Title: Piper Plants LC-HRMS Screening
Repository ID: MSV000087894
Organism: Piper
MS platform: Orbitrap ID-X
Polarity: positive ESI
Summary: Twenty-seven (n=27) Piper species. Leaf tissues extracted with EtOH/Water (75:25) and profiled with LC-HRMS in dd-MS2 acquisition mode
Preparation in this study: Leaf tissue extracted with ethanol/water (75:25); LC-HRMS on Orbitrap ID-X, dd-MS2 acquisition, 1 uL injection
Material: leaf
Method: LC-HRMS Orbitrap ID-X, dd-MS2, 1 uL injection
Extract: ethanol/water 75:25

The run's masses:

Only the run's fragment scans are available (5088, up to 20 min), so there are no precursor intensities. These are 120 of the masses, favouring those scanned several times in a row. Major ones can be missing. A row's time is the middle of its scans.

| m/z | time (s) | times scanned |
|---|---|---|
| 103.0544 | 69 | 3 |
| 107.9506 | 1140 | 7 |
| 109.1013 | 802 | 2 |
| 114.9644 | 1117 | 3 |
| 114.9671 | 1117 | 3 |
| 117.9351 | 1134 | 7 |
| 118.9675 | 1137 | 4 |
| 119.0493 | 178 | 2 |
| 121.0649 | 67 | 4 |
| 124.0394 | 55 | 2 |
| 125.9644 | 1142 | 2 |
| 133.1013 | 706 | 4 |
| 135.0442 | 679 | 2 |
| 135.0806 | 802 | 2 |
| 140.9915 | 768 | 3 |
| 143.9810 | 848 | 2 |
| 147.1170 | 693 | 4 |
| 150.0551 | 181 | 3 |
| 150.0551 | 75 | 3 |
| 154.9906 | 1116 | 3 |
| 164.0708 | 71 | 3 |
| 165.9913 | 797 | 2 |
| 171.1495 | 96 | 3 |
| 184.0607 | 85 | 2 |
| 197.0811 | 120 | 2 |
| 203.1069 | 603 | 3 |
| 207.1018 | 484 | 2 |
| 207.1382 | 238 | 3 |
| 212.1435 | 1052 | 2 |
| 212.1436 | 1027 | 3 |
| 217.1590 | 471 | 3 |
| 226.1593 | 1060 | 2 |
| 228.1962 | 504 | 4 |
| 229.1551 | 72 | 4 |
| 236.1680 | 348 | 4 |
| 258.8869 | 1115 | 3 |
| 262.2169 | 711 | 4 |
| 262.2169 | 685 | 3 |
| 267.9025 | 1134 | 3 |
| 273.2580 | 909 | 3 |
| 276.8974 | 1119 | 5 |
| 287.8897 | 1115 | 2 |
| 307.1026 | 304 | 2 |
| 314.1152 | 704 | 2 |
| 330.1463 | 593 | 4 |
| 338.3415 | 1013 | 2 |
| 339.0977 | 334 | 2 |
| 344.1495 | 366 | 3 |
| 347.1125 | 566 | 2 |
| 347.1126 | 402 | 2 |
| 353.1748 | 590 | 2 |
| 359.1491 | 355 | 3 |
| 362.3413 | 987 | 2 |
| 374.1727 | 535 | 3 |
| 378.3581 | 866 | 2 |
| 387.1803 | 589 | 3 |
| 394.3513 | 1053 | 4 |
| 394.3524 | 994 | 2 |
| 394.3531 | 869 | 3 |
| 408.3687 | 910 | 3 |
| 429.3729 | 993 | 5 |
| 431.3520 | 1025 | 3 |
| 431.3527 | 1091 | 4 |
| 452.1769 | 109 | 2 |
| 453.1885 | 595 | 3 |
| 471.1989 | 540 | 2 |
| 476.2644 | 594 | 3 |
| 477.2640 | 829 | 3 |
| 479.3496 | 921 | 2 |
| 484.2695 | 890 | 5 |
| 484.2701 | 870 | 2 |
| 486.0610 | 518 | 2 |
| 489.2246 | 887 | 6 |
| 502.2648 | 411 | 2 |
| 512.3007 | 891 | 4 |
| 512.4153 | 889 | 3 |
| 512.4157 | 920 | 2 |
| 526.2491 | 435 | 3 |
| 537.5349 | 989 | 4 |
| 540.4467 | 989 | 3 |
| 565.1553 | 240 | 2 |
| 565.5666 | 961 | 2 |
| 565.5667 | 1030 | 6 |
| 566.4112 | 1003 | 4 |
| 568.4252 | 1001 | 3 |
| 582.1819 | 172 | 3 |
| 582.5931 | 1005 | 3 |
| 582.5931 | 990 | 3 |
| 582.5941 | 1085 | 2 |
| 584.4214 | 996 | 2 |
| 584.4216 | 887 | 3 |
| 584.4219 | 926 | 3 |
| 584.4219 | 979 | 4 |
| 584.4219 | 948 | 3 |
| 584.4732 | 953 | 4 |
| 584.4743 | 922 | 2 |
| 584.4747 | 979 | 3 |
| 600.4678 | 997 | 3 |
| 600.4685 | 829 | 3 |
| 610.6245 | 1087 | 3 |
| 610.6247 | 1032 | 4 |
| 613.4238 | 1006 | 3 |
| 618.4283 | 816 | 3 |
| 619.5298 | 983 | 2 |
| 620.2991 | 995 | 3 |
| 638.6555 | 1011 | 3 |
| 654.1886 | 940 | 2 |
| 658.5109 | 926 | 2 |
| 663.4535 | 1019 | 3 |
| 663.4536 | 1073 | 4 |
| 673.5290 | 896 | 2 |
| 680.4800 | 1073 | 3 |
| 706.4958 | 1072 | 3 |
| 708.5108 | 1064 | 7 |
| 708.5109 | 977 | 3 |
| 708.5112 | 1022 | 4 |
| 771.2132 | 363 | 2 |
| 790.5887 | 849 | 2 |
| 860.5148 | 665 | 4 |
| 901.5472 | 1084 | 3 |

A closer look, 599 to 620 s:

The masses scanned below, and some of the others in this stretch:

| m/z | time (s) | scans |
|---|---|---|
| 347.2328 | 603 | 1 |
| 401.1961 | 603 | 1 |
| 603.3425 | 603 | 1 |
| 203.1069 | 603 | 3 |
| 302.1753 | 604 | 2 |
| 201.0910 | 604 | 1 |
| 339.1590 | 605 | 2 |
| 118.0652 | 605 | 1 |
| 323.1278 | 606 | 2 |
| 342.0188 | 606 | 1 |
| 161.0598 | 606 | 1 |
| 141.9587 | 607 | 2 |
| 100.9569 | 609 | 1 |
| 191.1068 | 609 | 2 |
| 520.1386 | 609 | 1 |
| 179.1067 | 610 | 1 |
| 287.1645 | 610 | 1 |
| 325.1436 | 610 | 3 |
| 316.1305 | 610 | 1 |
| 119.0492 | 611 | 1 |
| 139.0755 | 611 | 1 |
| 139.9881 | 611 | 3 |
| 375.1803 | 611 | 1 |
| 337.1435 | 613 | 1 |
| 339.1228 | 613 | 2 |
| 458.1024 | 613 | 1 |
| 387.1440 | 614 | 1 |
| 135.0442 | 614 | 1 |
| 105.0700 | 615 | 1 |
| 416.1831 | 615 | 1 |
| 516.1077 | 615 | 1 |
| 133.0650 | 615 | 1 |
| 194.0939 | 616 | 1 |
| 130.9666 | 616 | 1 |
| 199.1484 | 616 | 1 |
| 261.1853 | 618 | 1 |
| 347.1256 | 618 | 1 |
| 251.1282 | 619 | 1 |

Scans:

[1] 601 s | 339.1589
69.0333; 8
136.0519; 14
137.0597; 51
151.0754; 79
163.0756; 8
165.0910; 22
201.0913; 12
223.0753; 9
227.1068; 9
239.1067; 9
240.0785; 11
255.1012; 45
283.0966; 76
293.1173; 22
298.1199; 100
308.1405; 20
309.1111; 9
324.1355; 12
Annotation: The ion is C21H23O4+.
Peak assignments: 324.1355 C20H20O4+• | 309.1111 C19H17O4+ (C2H6 lost) | 308.1405 C20H20O3+• | 298.1199 C18H18O4+• | 293.1173 C19H17O3+ (C2H6O lost) | 283.0966 C17H15O4+ (C4H8 lost) | 255.1012 C16H15O3+ (C5H8O lost) | 240.0785 C15H12O3+• | 239.1067 C16H15O2+ | 227.1068 C15H15O2+ | 223.0753 C15H11O2+ | 201.0913 C13H13O2+ | 165.0910 C10H13O2+ | 163.0756 C10H11O2+ | 151.0754 C9H11O2+ | 137.0597 C8H9O2+ | 136.0519 C8H8O2+• | 69.0333 C4H5O+

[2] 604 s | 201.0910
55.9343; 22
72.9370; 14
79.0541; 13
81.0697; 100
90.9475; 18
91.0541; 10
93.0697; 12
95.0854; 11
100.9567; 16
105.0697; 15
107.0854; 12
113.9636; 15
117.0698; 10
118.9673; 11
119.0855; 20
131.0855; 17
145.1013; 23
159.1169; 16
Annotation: The ion is C13H13O2+. This ion alone may not settle the call.
Peak assignments: 145.1013 C11H13+ (C2O2 lost) | 131.0855 C10H11+ (C3H2O2 lost) | 119.0855 C9H11+ (C4H2O2 lost) | 117.0698 C9H9+ (C4H4O2 lost) | 105.0697 C8H9+ (C5H4O2 lost) | 93.0697 C7H9+ | 91.0541 C7H7+ | 81.0697 C6H9+ | 79.0541 C6H7+

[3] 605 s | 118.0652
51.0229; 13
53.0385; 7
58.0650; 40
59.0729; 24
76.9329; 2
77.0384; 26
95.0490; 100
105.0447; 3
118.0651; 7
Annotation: Ion formula probably C8H8N+. Much of the strong signal is not assigned to this ion.

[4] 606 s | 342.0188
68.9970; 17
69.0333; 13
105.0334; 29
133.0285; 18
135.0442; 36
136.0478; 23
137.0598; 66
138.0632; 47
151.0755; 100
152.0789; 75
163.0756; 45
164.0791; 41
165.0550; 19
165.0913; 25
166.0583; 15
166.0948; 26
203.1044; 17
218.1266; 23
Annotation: Fragments with one fitting formula: 137.0598 C8H9O2+, 69.0333 C4H5O+.

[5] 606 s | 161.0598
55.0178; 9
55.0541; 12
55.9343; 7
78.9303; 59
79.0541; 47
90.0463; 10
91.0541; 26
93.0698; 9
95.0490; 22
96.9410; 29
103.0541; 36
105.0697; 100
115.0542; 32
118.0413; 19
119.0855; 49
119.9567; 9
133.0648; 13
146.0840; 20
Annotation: The ion is C10H9O2+.
Peak assignments: 133.0648 C9H9O+ (CO lost) | 118.0413 C8H6O+• | 115.0542 C9H7+ (CH2O2 lost) | 105.0697 C8H9+ (C2O2 lost) | 103.0541 C8H7+ (C2H2O2 lost) | 95.0490 C6H7O+ (C4H2O lost) | 91.0541 C7H7+ (C3H2O2 lost) | 90.0463 C7H6+• | 79.0541 C6H7+ (C4H2O2 lost) | 55.0178 C3H3O+

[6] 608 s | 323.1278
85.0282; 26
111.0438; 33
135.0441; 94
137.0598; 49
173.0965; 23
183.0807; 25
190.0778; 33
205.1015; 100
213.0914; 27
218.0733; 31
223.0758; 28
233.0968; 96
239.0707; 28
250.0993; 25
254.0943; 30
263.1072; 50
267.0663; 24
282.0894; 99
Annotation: Tentatively Burchellin, C=CCC12C=C(OC)C(=O)C=C1OC(c1ccc3c(c1)OCO3)C2C or a related isomer (C20H20O5, [M+H-H2O]+).
Candidates for C20H20O5 [M+H-H2O]+, with the chance of each: Burchellin, C=CCC12C=C(OC)C(=O)C=C1OC(c1ccc3c(c1)OCO3)C2C: 0.05 | C=CCC12C(=O)C=C(OC)C(=O)C1C(c1ccc3c(c1)OCO3)C2C: 0.05 | C=CCC1(OC)C=C2C(=CC1=O)OC(c1ccc3c(c1)OCO3)C2C: 0.05 | piperkadsin C, C=CCC1=CC2=C(OC)C(C1=O)C2(C)C(O)c1ccc2c(c1)OCO2: 0.04 | Denudadione C, C=CCC12C=C(OC)C(=O)C(C1=O)C(c1ccc3c(c1)OCO3)C2C: 0.03 | none of these: 0.78
Peak assignments: 282.0894 C17H14O4+• | 263.1072 C18H15O2+ (C2H4O2 lost) | 254.0943 C16H14O3+• | 250.0993 C17H14O2+• | 239.0707 C15H11O3+ (C5H8O lost) | 233.0968 C17H13O+ (C3H6O3 lost) | 223.0758 C15H11O2+ | 218.0733 C16H10O+• | 213.0914 C14H13O2+ | 205.1015 C16H13+ | 190.0778 C15H10+• | 183.0807 C13H11O+ | 173.0965 C12H13O+ | 137.0598 C8H9O2+ | 135.0441 C8H7O2+ | 111.0438 C6H7O2+ | 85.0282 C4H5O2+

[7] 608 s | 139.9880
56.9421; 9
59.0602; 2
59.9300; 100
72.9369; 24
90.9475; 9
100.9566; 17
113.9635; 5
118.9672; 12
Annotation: Likely inorganic or metal-containing ion.

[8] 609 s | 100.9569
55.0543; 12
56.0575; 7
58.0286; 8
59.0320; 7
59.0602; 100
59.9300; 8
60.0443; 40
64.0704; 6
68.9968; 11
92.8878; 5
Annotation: No confident match or formula.

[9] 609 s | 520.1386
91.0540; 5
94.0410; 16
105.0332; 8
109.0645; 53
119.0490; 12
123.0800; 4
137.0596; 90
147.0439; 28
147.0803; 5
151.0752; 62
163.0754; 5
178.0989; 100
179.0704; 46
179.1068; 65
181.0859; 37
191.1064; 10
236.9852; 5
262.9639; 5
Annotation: Fragments with one fitting formula: 151.0752 C9H11O2+, 137.0596 C8H9O2+, 109.0645 C7H9O+, 91.0540 C7H7+. Candidate ion formulas, none certain: C23H26N3O9S+ 0.29; C31H22NO7+ 0.16.

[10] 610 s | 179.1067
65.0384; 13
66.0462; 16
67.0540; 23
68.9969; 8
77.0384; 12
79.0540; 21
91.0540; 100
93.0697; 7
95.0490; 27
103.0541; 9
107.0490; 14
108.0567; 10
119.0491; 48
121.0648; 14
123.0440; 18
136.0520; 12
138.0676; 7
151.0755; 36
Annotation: The ion is C11H15O2+.
Peak assignments: 151.0755 C9H11O2+ (C2H4 lost) | 136.0520 C8H8O2+• | 123.0440 C7H7O2+ (C4H8 lost) | 121.0648 C8H9O+ (C3H6O lost) | 119.0491 C8H7O+ (C3H8O lost) | 107.0490 C7H7O+ (C4H8O lost) | 103.0541 C8H7+ (C3H8O2 lost) | 95.0490 C6H7O+ (C5H8O lost) | 93.0697 C7H9+ (C4H6O2 lost) | 91.0540 C7H7+ (C4H8O2 lost) | 79.0540 C6H7+ | 77.0384 C6H5+ | 68.9969 C3HO2+ | 67.0540 C5H7+ | 65.0384 C5H5+

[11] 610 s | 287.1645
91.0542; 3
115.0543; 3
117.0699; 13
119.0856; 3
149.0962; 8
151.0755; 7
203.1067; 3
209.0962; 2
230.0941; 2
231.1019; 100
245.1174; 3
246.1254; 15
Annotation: The ion is C18H23O3+.
Peak assignments: 246.1254 C15H18O3+• | 231.1019 C14H15O3+ (C4H8 lost) | 151.0755 C9H11O2+ | 149.0962 C10H13O+ | 117.0699 C9H9+

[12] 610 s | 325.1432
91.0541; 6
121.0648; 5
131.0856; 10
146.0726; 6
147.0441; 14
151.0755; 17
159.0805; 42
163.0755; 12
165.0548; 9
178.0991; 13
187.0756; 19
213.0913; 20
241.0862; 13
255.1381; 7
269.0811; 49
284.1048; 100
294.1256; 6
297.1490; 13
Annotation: Ion C20H21O4+, likely [M+H]+ of C20H20O4; structure open.
Peak assignments: 297.1490 C19H21O3+ (CO lost) | 284.1048 C17H16O4+• | 269.0811 C16H13O4+ (C4H8 lost) | 255.1381 C17H19O2+ (C3H2O2 lost) | 241.0862 C15H13O3+ (C5H8O lost) | 213.0913 C14H13O2+ | 187.0756 C12H11O2+ | 178.0991 C11H14O2+• | 165.0548 C9H9O3+ | 163.0755 C10H11O2+ | 159.0805 C11H11O+ | 151.0755 C9H11O2+ | 147.0441 C9H7O2+ | 131.0856 C10H11+ | 121.0648 C8H9O+ | 91.0541 C7H7+

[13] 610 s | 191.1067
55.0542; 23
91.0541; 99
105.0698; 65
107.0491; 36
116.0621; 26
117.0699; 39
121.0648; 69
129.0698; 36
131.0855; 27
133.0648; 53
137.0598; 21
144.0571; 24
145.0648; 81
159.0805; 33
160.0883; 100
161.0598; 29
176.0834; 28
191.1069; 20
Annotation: The ion is C12H15O2+.
Peak assignments: 191.1069 C12H15O2+ (precursor) | 176.0834 C11H12O2+• | 161.0598 C10H9O2+ (C2H6 lost) | 160.0883 C11H12O+• | 159.0805 C11H11O+ (CH4O lost) | 145.0648 C10H9O+ (C2H6O lost) | 144.0571 C10H8O+• | 137.0598 C8H9O2+ (C4H6 lost) | 133.0648 C9H9O+ (C3H6O lost) | 131.0855 C10H11+ (C2H4O2 lost) | 129.0698 C10H9+ (C2H6O2 lost) | 121.0648 C8H9O+ (C4H6O lost) | 117.0699 C9H9+ (C3H6O2 lost) | 116.0621 C9H8+• | 107.0491 C7H7O+ (C5H8O lost) | 105.0698 C8H9+ (C4H6O2 lost) | 91.0541 C7H7+ | 55.0542 C4H7+

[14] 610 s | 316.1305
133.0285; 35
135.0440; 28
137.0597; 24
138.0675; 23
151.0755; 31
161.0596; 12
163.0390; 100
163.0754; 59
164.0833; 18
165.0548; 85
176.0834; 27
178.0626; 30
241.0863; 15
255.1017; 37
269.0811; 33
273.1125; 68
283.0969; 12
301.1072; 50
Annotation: Probably not a sample metabolite as such: calcium adduct ion, CaC12H24N2O5+.

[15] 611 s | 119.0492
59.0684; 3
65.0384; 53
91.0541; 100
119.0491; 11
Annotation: The ion is C8H7O+.
Peak assignments: 119.0491 C8H7O+ (precursor) | 91.0541 C7H7+ (CO lost) | 65.0384 C5H5+ (C3H2O lost)

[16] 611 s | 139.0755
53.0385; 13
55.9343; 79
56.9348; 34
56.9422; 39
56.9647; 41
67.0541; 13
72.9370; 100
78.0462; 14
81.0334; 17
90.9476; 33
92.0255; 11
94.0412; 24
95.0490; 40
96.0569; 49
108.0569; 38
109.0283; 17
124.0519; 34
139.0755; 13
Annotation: The ion is C8H11O2+. Possibly formed in the source. Much of the strong signal is not assigned to this ion.

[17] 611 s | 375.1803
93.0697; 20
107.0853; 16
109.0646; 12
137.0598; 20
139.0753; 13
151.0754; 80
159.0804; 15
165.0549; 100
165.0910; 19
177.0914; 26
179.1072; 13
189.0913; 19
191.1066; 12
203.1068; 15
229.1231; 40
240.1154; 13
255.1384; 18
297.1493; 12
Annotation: Ion C21H27O6+, likely [M+H]+ of C21H26O6; structure open.
Peak assignments: 297.1493 C19H21O3+ (C2H6O3 lost) | 255.1384 C17H19O2+ | 229.1231 C15H17O2+ | 203.1068 C13H15O2+ | 191.1066 C12H15O2+ | 189.0913 C12H13O2+ | 179.1072 C11H15O2+ | 177.0914 C11H13O2+ | 165.0910 C10H13O2+ | 165.0549 C9H9O3+ | 159.0804 C11H11O+ | 151.0754 C9H11O2+ | 139.0753 C8H11O2+ | 137.0598 C8H9O2+ | 109.0646 C7H9O+ | 107.0853 C8H11+ | 93.0697 C7H9+

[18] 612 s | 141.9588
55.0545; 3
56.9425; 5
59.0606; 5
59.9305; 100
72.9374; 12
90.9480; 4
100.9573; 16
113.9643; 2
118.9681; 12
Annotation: Likely inorganic or metal-containing ion.

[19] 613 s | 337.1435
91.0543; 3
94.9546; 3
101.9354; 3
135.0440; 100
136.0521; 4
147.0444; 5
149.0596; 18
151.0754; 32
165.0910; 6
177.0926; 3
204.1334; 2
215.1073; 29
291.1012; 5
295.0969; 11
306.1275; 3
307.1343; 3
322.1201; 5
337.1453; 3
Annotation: The ion is C21H21O4+.
Peak assignments: 337.1453 C21H21O4+ (precursor) | 295.0969 C18H15O4+ (C3H6 lost) | 291.1012 C19H15O3+ (C2H6O lost) | 215.1073 C14H15O2+ | 165.0910 C10H13O2+ | 151.0754 C9H11O2+ | 149.0596 C9H9O2+ | 147.0444 C9H7O2+ | 135.0440 C8H7O2+

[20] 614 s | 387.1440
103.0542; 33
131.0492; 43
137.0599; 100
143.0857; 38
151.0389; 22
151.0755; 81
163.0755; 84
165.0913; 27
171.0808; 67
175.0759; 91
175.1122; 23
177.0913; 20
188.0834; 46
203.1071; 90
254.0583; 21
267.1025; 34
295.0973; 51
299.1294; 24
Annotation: Ion C21H23O7+, likely [M+H]+ of C21H22O7; structure open.
Peak assignments: 295.0973 C18H15O4+ (C3H8O3 lost) | 203.1071 C13H15O2+ | 188.0834 C12H12O2+• | 177.0913 C11H13O2+ | 175.1122 C12H15O+ | 175.0759 C11H11O2+ | 171.0808 C12H11O+ | 165.0913 C10H13O2+ | 163.0755 C10H11O2+ | 151.0755 C9H11O2+ | 151.0389 C8H7O3+ | 143.0857 C11H11+ | 137.0599 C8H9O2+ | 131.0492 C9H7O+ | 103.0542 C8H7+

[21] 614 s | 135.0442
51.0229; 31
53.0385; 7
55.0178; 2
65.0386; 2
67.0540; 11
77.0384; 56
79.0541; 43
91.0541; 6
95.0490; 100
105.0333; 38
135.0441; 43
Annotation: The ion is C8H7O2+.
Peak assignments: 135.0441 C8H7O2+ (precursor) | 105.0333 C7H5O+ (CH2O lost) | 91.0541 C7H7+ (CO2 lost) | 79.0541 C6H7+ (C2O2 lost) | 77.0384 C6H5+ (C2H2O2 lost) | 53.0385 C4H5+ (C4H2O2 lost) | 51.0229 C4H3+ (C4H4O2 lost)

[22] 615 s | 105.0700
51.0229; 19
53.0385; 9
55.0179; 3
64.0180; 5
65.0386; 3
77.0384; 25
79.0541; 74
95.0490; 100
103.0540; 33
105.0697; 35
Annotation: The ion is C8H9+.

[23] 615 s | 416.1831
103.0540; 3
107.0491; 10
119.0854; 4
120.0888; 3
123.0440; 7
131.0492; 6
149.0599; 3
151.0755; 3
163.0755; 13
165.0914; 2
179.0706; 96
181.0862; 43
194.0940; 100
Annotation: Fragments with one fitting formula: 123.0440 C7H7O2+, 107.0491 C7H7O+. Candidate ion formulas, none certain: C19H31NO7P+ 0.12.

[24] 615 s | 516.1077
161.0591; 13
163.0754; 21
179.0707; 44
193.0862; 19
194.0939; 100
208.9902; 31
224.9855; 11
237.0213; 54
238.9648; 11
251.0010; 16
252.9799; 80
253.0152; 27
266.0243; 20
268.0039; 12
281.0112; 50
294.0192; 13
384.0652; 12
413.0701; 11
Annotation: Precursor loses C5H8O4 to 384.0652. Candidate ion formulas, none certain: C23H22N3O9S+ 0.11.

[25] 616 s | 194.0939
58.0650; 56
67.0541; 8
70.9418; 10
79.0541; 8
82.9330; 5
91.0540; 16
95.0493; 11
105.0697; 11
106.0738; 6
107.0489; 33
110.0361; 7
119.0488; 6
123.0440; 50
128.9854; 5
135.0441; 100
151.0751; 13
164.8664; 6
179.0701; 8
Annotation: Fragments with one fitting formula: 123.0440 C7H7O2+, 107.0489 C7H7O+, 105.0697 C8H9+, 95.0493 C6H7O+, 91.0540 C7H7+, 79.0541 C6H7+, 67.0541 C5H7+, 58.0650 C3H8N+. Commonly read as 91.0540 (benzyl or tropylium), though other structures fit.

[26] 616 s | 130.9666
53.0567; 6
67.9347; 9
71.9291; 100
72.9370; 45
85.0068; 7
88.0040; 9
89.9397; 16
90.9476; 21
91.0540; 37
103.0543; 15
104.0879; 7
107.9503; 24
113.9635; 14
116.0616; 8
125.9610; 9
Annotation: Likely inorganic or metal-containing ion.

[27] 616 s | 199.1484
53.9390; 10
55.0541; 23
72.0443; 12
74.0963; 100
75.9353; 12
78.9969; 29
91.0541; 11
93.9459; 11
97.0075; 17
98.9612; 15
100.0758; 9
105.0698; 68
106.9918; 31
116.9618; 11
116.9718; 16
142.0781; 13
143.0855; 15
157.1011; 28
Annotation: The ion is C15H19+. A better scan would help confirm this. Much of the strong signal is not assigned to this ion.

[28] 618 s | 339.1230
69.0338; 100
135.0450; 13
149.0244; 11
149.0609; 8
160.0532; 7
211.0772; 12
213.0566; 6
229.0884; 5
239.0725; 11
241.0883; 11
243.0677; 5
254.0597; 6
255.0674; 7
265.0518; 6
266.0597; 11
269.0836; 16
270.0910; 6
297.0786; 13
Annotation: Ion formula probably C20H19O5+. A better scan would help confirm this.
Peak assignments: 69.0338 C4H5O+

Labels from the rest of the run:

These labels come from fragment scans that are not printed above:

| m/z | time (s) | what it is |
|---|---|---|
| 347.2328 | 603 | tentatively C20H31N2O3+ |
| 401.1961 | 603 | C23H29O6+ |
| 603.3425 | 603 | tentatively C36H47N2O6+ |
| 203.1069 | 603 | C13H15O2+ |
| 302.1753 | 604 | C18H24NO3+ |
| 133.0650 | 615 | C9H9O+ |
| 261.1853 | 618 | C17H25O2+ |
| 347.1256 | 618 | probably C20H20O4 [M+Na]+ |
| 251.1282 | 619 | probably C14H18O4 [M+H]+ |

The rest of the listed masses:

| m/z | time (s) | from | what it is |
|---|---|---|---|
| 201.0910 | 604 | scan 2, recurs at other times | probably C13H13O2+ (perhaps background, or a peak's tail) |
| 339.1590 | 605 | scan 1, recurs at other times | C21H23O4+ (perhaps background, or a peak's tail) |
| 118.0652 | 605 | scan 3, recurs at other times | tentatively C8H8N+ (the spectrum may be mixed) (perhaps background, or a peak's tail) |
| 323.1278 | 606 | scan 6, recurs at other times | tentatively Burchellin or an isomer, C20H20O5 [M+H-H2O]+ (perhaps background, or a peak's tail) |
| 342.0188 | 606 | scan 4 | unknown |
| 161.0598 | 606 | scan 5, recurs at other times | C10H9O2+ (perhaps background, or a peak's tail) |
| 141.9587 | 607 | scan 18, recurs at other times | probably an inorganic or metal-containing ion (perhaps background, or a peak's tail) |
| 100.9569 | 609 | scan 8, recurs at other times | unknown (perhaps background, or a peak's tail) |
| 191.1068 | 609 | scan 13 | C12H15O2+ |
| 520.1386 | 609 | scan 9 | unknown |
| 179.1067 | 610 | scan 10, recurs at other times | C11H15O2+ (perhaps background, or a peak's tail) |
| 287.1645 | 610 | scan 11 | C18H23O3+ |
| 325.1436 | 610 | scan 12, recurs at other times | probably C20H20O4 [M+H]+ (perhaps background, or a peak's tail) |
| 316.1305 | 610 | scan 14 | probably a calcium adduct ion |
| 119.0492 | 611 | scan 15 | C8H7O+ |
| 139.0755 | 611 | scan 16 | probably C8H11O2+ (the spectrum may be mixed) |
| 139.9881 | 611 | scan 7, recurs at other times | probably an inorganic or metal-containing ion (perhaps background, or a peak's tail) |
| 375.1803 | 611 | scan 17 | probably C21H26O6 [M+H]+ |
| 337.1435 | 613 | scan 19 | C21H21O4+ |
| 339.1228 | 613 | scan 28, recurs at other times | tentatively C20H19O5+ (perhaps background, or a peak's tail) |
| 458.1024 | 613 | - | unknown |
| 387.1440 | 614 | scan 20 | probably C21H22O7 [M+H]+ |
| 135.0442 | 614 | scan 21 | C8H7O2+ |
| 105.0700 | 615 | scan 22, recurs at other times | probably C8H9+ (perhaps background, or a peak's tail) |
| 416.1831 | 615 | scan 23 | unknown |
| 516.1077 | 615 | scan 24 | unknown |
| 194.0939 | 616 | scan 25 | unknown |
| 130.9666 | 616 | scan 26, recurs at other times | probably an inorganic or metal-containing ion (perhaps background, or a peak's tail) |
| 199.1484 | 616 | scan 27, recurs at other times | probably C15H19+ (the spectrum may be mixed) (perhaps background, or a peak's tail) |